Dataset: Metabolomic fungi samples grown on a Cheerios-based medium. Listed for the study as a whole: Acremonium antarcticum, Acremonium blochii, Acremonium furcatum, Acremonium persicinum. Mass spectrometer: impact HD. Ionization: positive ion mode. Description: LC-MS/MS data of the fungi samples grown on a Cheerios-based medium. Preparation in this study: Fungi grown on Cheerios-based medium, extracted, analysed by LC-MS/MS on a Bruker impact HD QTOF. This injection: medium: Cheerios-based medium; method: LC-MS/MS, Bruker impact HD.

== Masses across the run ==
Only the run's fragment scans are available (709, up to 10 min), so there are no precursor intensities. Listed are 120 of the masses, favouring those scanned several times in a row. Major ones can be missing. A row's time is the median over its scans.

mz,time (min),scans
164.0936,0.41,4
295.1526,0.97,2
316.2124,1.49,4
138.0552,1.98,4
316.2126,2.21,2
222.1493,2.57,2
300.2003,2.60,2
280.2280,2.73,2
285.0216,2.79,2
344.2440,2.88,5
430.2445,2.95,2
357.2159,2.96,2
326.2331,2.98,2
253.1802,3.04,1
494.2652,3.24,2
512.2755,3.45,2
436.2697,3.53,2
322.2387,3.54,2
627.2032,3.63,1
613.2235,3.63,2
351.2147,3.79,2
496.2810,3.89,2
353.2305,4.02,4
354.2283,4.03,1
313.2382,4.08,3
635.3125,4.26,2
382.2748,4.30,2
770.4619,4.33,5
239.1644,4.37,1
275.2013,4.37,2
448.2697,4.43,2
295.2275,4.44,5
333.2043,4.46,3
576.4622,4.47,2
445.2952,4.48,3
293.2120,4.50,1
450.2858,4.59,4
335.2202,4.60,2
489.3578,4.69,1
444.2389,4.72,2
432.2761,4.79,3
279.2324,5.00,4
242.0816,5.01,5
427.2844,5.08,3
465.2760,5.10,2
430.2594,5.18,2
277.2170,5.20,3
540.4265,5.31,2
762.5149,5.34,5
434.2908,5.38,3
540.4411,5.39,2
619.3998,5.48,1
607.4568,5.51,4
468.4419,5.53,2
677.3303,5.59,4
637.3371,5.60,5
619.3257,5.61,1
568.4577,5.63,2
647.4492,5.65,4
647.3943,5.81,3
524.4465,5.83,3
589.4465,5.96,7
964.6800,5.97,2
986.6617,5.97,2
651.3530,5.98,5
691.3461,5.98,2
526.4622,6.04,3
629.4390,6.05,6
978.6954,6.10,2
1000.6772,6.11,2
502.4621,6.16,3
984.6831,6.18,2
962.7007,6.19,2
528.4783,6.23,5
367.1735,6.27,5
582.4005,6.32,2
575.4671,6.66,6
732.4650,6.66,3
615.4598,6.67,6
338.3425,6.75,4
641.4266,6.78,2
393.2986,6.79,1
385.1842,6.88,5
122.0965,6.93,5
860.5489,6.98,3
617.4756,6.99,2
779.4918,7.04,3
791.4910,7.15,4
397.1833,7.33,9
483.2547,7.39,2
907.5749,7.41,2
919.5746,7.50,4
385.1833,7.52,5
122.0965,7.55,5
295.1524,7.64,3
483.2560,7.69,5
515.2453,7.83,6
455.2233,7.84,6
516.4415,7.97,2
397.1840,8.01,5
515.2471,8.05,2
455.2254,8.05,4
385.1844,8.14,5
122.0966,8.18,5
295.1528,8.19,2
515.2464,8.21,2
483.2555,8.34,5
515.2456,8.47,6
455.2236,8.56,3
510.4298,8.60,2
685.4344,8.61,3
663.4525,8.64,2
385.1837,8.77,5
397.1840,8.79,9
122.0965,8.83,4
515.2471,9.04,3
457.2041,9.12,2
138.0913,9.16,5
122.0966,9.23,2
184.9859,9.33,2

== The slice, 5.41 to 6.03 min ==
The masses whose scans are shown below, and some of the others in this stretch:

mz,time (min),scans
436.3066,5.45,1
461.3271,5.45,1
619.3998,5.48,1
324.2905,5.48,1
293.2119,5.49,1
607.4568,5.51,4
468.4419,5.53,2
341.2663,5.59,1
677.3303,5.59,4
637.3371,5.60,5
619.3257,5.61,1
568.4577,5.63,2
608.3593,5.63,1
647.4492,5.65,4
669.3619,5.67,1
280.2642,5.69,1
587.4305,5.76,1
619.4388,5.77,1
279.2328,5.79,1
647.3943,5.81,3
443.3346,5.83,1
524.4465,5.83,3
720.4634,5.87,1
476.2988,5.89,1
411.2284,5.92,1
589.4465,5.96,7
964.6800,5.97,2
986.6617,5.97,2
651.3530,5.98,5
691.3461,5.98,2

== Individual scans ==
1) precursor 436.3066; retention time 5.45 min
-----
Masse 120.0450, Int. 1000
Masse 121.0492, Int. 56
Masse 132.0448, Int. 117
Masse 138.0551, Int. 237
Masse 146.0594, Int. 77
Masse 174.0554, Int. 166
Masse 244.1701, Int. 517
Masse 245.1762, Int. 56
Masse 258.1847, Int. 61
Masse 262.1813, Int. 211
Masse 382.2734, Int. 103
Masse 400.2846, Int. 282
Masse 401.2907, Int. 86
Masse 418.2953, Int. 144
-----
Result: Composition C25H42NO5+; not identified further. (p = 0.99).
Peak assignments:
  120.0450: C7H6NO+
  132.0448: C8H6NO+
  138.0551: C7H8NO2+
  146.0594: C9H8NO+
  174.0554: C10H8NO2+
  244.1701: C16H22NO+
  258.1847: C17H24NO+
  262.1813: C16H24NO2+
  382.2734: C25H36NO2+
  400.2846: C25H38NO3+
  418.2953: C25H40NO4+

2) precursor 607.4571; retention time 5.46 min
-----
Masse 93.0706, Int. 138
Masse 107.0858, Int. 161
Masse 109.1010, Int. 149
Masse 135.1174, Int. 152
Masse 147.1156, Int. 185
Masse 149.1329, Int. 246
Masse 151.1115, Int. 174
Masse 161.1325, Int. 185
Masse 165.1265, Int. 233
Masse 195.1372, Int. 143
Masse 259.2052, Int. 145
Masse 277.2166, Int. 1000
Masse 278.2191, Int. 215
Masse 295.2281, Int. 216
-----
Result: Fragments with one fitting formula: 161.1325 C12H17+, 149.1329 C11H17+, 135.1174 C10H15+, 109.1010 C8H13+, 107.0858 C8H11+, 93.0706 C7H9+. No formula scored well. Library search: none.

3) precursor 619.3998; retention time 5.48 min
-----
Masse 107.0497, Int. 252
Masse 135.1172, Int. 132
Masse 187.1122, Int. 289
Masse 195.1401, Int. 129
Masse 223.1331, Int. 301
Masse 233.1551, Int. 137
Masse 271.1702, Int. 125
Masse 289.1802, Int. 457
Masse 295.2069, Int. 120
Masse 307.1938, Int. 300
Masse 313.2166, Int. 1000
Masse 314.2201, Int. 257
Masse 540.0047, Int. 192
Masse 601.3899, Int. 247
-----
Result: Best ion formula, uncertain: C39H55O6+. (p = 0.83).
Peak assignments:
  107.0497: C7H7O+
  135.1172: C10H15+
  187.1122: C13H15O+
  223.1331: C13H19O3+
  271.1702: C18H23O2+
  289.1802: C18H25O3+
  295.2069: C21H27O+
  313.2166: C21H29O2+
  601.3899: C39H53O5+

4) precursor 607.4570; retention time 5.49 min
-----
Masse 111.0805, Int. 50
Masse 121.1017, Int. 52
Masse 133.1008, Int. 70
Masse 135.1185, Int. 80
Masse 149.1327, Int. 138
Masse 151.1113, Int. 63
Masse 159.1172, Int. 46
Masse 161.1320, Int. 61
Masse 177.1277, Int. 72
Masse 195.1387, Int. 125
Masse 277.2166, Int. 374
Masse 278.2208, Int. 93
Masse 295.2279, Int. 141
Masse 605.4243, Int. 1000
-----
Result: Fragments with one fitting formula: 161.1320 C12H17+, 149.1327 C11H17+, 133.1008 C10H13+, 121.1017 C9H13+. No formula scored well. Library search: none.

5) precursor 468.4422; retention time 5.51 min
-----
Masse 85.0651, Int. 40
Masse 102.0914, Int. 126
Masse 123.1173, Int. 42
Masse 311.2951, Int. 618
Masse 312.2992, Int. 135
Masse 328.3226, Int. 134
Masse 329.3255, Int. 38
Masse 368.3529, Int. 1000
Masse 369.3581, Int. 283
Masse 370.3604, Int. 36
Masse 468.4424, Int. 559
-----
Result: [M+H]+ of C29H57NO3; a weak lead is CCCCCCCCCCCCCCCCCC(=O)OCCN1C(C)(C)CC(O)CC1(C)C or something close to it. (p = 0.63). Likely class: Fatty Acyls.
Peak assignments:
  85.0651: C5H9O+
  102.0914: C5H12NO+
  123.1173: C9H15+
  311.2951: C20H39O2+
  328.3226: C20H42NO2+
  368.3529: C23H46NO2+
  468.4424: C29H58NO3+ (precursor)

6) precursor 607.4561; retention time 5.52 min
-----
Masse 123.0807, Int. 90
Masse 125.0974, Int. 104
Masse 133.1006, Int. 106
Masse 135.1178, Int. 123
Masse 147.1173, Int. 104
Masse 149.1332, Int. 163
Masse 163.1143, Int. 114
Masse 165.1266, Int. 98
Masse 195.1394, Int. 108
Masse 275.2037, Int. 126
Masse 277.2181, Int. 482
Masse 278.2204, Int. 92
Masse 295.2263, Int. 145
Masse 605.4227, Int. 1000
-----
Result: Fragments with one fitting formula: 149.1332 C11H17+, 147.1173 C11H15+, 135.1178 C10H15+. No formula scored well. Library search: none.

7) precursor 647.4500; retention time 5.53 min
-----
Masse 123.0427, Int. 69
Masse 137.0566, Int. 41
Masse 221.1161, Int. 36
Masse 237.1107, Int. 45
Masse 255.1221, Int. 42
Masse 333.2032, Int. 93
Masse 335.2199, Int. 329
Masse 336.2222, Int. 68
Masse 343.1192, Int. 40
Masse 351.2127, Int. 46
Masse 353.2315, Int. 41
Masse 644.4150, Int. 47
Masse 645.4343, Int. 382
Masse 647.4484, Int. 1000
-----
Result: Best ion formula, uncertain: C36H64NaO8+. (p = 0.71).
Peak assignments:
  137.0566: C6H10NaO2+
  221.1161: C11H18NaO3+
  237.1107: C11H18NaO4+
  255.1221: C13H19O5+
  333.2032: C18H30NaO4+
  335.2199: C18H32NaO4+
  647.4484: C36H64NaO8+ (precursor)

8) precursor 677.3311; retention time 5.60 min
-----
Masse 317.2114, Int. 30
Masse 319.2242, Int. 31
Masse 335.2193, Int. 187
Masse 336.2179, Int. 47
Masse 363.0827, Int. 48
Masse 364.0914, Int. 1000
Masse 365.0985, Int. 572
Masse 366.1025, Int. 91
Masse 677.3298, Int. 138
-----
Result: No formula scored well. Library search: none.

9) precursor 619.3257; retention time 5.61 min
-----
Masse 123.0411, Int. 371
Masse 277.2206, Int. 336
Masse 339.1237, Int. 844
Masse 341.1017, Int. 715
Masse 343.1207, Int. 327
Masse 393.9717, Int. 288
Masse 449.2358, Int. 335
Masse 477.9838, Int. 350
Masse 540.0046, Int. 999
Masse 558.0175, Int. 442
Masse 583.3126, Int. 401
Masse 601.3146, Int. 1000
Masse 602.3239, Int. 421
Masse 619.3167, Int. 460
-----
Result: Losses from the precursor: H2O to 601.3146. No formula scored well. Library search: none.

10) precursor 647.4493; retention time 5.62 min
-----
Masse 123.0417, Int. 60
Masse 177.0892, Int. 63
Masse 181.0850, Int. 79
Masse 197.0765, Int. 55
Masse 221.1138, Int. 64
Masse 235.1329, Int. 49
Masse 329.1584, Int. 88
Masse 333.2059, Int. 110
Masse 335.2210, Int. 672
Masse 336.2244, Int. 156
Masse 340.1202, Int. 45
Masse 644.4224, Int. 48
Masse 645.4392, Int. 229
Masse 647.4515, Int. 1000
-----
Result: Best ion formula, uncertain: C36H64NaO8+. This scan alone may not settle the call. (p = 0.69).
Peak assignments:
  177.0892: C9H14NaO2+
  235.1329: C14H19O3+
  329.1584: C14H26NaO7+
  333.2059: C20H29O4+
  647.4515: C36H64NaO8+ (precursor)

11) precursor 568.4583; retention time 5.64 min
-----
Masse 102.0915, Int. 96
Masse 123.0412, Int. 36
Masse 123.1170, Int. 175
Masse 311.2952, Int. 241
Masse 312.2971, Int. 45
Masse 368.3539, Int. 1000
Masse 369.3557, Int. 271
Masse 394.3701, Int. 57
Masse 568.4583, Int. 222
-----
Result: C33H62NO6+; most likely C33H61NO6 as [M+H]+. No structure assigned. (p = 0.83).
Peak assignments:
  102.0915: C5H12NO+
  123.1170: C9H15+
  311.2952: C20H39O2+
  368.3539: C23H46NO2+
  394.3701: C25H48NO2+
  568.4583: C33H62NO6+ (precursor)
Chance of each structure for C33H61NO6 [M+H]+:
  CCCCCCCCCCCCCCCCCC(=O)OCCN1C(C)(C)CC(OC(=O)CCC(=O)O)CC1(C)C (in silico) 0.21
  none of these 0.79

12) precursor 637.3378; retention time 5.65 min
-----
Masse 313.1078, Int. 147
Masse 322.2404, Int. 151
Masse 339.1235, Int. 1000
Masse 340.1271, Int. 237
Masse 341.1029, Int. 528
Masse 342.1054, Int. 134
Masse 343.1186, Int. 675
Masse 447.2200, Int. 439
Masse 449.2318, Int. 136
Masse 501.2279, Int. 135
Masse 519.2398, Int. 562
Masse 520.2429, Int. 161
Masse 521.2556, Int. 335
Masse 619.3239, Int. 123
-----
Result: No formula scored well. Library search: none.

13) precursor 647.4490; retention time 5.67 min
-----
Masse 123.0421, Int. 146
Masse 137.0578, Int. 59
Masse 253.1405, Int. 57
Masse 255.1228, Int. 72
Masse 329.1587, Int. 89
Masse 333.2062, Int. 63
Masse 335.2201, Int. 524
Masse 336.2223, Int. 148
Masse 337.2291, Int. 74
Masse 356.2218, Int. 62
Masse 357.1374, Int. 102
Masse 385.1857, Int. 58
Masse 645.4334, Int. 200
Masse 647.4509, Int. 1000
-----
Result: Best ion formula, uncertain: C36H64NaO8+. This scan alone may not settle the call. (p = 0.68).
Peak assignments:
  137.0578: C6H10NaO2+
  253.1405: C12H22NaO4+
  255.1228: C13H19O5+
  333.2062: C20H29O4+
  335.2201: C18H32NaO4+
  647.4509: C36H64NaO8+ (precursor)

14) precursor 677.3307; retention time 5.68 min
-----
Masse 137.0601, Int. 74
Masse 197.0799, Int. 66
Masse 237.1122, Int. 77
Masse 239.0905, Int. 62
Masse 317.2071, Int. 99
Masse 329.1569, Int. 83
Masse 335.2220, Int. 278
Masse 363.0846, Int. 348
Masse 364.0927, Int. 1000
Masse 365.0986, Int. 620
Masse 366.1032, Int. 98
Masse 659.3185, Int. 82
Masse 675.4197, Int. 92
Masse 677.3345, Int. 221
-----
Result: No formula scored well. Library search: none.

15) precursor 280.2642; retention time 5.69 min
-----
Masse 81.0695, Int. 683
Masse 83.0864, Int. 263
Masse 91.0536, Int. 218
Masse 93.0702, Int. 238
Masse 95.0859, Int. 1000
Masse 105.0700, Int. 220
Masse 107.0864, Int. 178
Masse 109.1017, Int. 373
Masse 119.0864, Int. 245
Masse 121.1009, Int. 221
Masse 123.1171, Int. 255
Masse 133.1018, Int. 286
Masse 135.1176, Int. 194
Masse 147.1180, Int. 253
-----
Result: Composition C18H34NO+; not identified further. (p = 1.00). Likely class: Fatty Acyls.
Peak assignments:
  81.0695: C6H9+
  83.0864: C6H11+
  91.0536: C7H7+
  93.0702: C7H9+
  95.0859: C7H11+
  105.0700: C8H9+
  107.0864: C8H11+
  109.1017: C8H13+
  119.0864: C9H11+
  121.1009: C9H13+
  123.1171: C9H15+
  133.1018: C10H13+
  135.1176: C10H15+
  147.1180: C11H15+

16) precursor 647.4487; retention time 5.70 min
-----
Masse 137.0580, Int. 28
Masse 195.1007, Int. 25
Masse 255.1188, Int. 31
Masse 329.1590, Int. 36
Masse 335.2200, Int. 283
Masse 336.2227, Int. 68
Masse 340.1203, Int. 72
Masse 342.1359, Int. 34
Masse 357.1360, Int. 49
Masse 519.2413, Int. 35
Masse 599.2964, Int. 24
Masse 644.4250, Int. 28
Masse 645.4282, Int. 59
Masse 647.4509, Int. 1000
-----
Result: Best ion formula, uncertain: C36H64NaO8+. This scan alone may not settle the call.

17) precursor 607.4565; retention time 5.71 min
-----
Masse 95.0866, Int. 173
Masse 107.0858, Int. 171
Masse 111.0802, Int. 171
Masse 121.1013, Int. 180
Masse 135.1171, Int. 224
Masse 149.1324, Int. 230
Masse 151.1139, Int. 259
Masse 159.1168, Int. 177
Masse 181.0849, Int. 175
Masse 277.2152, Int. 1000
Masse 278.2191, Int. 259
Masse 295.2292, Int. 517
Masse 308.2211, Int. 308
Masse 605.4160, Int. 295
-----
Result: Best ion formula, uncertain: C36H63O7+.

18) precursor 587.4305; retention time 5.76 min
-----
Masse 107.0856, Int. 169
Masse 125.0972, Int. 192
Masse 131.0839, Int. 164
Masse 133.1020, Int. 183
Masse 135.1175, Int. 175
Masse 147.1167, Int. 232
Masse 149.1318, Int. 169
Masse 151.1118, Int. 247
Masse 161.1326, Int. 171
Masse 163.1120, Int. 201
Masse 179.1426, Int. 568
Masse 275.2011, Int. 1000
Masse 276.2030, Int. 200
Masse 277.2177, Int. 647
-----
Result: Fragments with one fitting formula: 163.1120 C11H15O+, 161.1326 C12H17+, 147.1167 C11H15+, 135.1175 C10H15+, 133.1020 C10H13+, 107.0856 C8H11+. No formula scored well. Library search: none.

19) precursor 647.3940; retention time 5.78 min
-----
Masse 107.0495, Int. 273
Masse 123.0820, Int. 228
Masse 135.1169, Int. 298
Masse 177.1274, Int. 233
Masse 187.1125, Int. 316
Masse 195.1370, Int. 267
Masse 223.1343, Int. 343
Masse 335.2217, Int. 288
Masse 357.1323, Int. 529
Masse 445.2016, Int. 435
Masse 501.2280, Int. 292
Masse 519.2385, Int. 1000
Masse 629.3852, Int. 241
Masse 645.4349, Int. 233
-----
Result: Losses from the precursor: H2O to 629.3852. Fragments with one fitting formula: 135.1169 C10H15+, 107.0495 C7H7O+. No formula scored well. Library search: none.

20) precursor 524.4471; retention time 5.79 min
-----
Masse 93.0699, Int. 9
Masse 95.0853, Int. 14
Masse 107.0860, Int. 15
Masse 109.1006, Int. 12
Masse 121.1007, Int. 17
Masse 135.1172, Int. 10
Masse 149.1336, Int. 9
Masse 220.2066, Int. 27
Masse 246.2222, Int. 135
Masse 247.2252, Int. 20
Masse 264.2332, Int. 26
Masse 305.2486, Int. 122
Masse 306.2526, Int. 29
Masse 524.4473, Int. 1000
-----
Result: Formula candidates: C35H58NO2+ 0.79. Under C35H58NO2+: assigned product ions: 305.2486 C20H33O2+, 264.2332 C17H30NO+, 246.2222 C17H28N+, 220.2066 C15H26N+, 149.1336 C11H17+, 135.1172 C10H15+, 121.1007 C9H13+, 109.1006 C8H13+, 107.0860 C8H11+, 95.0853 C7H11+, 93.0699 C7H9+. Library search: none.

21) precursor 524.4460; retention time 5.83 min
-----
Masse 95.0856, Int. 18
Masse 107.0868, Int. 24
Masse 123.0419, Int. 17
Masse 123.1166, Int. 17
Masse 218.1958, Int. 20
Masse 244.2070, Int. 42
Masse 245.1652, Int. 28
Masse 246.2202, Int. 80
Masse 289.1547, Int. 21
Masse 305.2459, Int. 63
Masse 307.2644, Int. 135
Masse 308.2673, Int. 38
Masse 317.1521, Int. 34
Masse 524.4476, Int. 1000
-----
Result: Fragments with one fitting formula: 123.1166 C9H15+, 95.0856 C7H11+. No formula scored well. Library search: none.

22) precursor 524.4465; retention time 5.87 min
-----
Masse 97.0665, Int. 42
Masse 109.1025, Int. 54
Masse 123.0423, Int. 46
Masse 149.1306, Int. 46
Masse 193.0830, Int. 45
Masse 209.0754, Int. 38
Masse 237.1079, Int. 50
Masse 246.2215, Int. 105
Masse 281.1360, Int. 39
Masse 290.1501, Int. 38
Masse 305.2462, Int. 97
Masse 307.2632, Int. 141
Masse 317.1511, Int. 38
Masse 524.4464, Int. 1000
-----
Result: No formula scored well. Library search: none.

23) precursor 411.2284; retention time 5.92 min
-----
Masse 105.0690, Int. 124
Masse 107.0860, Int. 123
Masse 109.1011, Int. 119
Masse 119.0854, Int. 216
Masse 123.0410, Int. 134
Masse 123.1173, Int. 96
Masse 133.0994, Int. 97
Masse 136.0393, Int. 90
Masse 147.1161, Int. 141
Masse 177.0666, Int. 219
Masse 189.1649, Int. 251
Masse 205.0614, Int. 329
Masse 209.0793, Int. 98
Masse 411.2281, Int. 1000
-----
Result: Fragments with one fitting formula: 123.1173 C9H15+, 119.0854 C9H11+, 109.1011 C8H13+, 107.0860 C8H11+. No formula scored well. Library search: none.

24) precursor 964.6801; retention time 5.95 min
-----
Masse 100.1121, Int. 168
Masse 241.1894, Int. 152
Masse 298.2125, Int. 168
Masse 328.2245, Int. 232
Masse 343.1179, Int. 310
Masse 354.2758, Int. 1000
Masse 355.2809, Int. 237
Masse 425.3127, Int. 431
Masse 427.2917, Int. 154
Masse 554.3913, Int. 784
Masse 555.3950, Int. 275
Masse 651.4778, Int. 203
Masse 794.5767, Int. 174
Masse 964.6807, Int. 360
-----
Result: Fragments with one fitting formula: 100.1121 C6H14N+. No formula scored well. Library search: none.

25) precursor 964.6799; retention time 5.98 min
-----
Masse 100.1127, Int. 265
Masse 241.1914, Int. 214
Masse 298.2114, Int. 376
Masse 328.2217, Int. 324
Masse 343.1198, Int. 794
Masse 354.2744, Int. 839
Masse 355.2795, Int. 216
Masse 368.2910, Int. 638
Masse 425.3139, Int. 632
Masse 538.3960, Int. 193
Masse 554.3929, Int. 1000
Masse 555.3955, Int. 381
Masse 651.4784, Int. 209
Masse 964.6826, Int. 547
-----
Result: Fragments with one fitting formula: 100.1127 C6H14N+. No formula scored well. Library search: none.

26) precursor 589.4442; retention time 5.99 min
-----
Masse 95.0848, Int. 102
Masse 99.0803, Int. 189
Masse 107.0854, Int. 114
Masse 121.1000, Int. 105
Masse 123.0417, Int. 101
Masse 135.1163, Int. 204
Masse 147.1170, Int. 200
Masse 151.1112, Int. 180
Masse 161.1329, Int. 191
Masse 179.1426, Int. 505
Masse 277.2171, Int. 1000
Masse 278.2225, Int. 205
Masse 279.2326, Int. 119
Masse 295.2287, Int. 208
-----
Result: Composition C36H61O6+; not identified further. (p = 0.99).
Peak assignments:
  95.0848: C7H11+
  99.0803: C6H11O+
  107.0854: C8H11+
  135.1163: C10H15+
  147.1170: C11H15+
  151.1112: C10H15O+
  161.1329: C12H17+
  179.1426: C12H19O+
  277.2171: C18H29O2+
  279.2326: C18H31O2+

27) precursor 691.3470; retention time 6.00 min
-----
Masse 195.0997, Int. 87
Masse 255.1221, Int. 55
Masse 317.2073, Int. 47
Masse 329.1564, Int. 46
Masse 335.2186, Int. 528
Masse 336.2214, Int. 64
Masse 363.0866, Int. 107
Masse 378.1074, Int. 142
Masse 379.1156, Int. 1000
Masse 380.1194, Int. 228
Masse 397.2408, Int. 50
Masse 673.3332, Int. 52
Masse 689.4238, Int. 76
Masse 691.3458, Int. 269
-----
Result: No formula scored well. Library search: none.

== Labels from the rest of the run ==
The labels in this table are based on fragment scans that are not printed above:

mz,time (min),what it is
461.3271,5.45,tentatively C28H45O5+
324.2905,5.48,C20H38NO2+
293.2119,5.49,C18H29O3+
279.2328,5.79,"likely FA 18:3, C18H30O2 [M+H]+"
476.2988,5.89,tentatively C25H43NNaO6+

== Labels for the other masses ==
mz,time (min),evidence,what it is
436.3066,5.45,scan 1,C25H42NO5+
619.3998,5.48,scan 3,tentatively C39H55O6+
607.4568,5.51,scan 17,tentatively C36H63O7+
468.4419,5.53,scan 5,"tentatively CCCCCCCCCCCCCCCCCC(=O)OCCN1C(C)(C)CC(O)CC1(C)C or an isomer, C29H57NO3 [M+H]+, usually a lab contaminant"
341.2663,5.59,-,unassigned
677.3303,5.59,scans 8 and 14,unassigned
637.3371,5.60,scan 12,unassigned
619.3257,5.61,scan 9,unassigned
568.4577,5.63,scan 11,probably C33H61NO6 [M+H]+
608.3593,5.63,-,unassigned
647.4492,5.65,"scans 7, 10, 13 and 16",tentatively C36H64NaO8+
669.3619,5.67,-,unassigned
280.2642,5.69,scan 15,C18H34NO+
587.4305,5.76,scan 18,unassigned
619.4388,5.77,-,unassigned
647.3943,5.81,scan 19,unassigned
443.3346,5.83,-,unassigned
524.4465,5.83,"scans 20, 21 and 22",unassigned
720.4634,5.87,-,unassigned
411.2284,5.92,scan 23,unassigned
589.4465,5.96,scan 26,C36H61O6+
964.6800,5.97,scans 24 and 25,unassigned
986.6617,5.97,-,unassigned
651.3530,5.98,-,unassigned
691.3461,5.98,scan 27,unassigned